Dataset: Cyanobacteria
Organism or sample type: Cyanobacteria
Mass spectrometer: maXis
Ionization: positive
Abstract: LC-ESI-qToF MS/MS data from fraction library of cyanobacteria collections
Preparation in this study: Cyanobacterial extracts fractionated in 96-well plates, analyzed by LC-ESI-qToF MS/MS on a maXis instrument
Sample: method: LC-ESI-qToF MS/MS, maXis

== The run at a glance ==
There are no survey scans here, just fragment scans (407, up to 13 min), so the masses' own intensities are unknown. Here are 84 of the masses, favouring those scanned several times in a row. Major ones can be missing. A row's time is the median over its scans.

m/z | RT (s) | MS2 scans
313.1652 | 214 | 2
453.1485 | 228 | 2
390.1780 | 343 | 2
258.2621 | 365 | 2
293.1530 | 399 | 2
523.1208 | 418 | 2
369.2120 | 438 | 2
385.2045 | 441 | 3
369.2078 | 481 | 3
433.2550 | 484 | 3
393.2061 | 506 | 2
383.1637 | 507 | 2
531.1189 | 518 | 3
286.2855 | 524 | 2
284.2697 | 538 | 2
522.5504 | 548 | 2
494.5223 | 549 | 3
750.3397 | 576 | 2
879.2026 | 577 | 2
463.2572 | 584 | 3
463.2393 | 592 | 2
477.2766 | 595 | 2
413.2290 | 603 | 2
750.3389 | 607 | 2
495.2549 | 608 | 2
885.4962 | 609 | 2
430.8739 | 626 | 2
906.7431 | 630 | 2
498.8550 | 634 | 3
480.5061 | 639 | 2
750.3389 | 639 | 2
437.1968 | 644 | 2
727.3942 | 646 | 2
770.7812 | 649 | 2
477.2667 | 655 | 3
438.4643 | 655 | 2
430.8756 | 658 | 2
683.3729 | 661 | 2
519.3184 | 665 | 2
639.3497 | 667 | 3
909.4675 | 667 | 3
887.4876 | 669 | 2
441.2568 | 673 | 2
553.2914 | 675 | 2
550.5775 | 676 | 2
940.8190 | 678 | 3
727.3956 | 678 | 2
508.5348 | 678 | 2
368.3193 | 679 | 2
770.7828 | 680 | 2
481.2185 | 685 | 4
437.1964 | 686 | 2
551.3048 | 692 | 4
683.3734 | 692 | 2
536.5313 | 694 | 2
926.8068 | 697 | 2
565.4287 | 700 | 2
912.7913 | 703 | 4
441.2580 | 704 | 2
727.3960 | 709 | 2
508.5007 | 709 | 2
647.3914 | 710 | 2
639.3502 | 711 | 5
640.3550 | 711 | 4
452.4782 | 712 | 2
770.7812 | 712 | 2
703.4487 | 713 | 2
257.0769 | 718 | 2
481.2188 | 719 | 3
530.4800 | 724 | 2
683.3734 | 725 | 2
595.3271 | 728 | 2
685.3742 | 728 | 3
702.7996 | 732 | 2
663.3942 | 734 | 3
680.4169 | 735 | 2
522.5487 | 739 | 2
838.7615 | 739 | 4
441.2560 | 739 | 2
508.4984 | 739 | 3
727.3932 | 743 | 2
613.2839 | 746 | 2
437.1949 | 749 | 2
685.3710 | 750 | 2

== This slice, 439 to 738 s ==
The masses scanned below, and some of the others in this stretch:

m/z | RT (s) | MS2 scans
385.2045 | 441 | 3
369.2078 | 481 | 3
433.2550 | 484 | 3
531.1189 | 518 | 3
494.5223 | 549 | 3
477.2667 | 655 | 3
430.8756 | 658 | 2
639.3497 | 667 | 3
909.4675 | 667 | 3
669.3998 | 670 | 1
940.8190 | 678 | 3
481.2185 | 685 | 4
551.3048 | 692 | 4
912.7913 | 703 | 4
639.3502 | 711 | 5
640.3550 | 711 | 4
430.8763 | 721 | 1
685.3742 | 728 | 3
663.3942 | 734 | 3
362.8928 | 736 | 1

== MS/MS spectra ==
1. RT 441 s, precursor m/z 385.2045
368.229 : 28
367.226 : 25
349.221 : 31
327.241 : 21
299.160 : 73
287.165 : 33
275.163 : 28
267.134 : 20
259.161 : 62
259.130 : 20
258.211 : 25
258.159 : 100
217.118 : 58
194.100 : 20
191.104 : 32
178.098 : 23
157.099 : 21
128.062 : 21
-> Ion formula probably C23H29O5+. Another ion of the same compound would help confirm this.

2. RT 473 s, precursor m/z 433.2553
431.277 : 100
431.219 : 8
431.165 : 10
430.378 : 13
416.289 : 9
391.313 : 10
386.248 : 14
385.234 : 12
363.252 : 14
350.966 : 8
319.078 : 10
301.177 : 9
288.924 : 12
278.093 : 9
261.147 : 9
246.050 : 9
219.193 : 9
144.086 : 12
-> Ion formula probably C23H38NaO6+. A better scan would help confirm this. Much of the strong signal is not assigned to this ion.

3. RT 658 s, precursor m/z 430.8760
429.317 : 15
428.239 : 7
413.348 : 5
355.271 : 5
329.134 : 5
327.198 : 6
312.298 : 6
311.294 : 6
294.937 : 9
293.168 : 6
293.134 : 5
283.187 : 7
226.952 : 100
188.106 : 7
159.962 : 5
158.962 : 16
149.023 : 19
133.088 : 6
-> Likely inorganic or metal-containing ion. A better scan would help confirm this. Estimated probability 0.64.

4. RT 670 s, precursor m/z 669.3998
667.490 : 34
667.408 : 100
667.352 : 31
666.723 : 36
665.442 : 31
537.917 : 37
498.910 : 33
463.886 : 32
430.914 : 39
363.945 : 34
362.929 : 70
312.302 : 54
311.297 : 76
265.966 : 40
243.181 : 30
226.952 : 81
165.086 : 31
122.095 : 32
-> Ion formula probably C32H61O14+. The call may need more than this one scan. Much of the strong signal is not assigned to this ion.

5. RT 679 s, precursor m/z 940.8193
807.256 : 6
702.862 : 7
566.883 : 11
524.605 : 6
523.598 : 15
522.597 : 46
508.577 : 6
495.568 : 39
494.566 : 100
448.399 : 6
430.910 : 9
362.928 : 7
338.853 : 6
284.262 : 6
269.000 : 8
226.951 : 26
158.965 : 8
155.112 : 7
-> Ion formula probably C60H108NO6+. What was isolated is the M+2 isotope of that ion. Estimated probability 0.52.

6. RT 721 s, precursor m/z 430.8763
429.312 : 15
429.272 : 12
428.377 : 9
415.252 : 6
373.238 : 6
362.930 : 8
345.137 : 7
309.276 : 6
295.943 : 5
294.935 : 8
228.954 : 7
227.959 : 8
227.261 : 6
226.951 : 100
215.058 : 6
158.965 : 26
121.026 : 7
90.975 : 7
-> Likely inorganic or metal-containing ion. A better scan would help confirm this. Estimated probability 0.67.

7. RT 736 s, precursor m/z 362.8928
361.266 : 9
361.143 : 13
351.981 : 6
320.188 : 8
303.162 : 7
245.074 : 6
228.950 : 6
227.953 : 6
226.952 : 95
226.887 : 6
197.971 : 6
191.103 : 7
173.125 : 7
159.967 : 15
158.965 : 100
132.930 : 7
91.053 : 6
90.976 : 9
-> Likely inorganic or metal-containing ion. Estimated probability 0.80.

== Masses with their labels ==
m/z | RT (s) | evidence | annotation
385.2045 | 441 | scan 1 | tentatively C23H29O5+
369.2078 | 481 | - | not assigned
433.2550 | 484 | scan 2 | tentatively C23H38NaO6+ (the spectrum may be mixed)
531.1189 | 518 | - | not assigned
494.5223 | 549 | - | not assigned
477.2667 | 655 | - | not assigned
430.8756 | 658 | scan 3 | probably an inorganic or metal-containing ion
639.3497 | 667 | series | likely an ethoxylated polymer, in a series with steps of C2H4O
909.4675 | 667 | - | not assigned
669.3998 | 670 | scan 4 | tentatively C32H61O14+ (the spectrum may be mixed)
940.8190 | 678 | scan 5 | perhaps an isotope peak of C60H108NO6+
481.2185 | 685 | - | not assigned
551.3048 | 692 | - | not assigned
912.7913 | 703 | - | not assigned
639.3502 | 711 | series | likely an ethoxylated polymer, in a series with steps of C2H4O
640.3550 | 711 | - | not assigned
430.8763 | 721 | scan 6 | probably an inorganic or metal-containing ion
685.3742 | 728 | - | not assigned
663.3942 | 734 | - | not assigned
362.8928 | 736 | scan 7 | probably an inorganic or metal-containing ion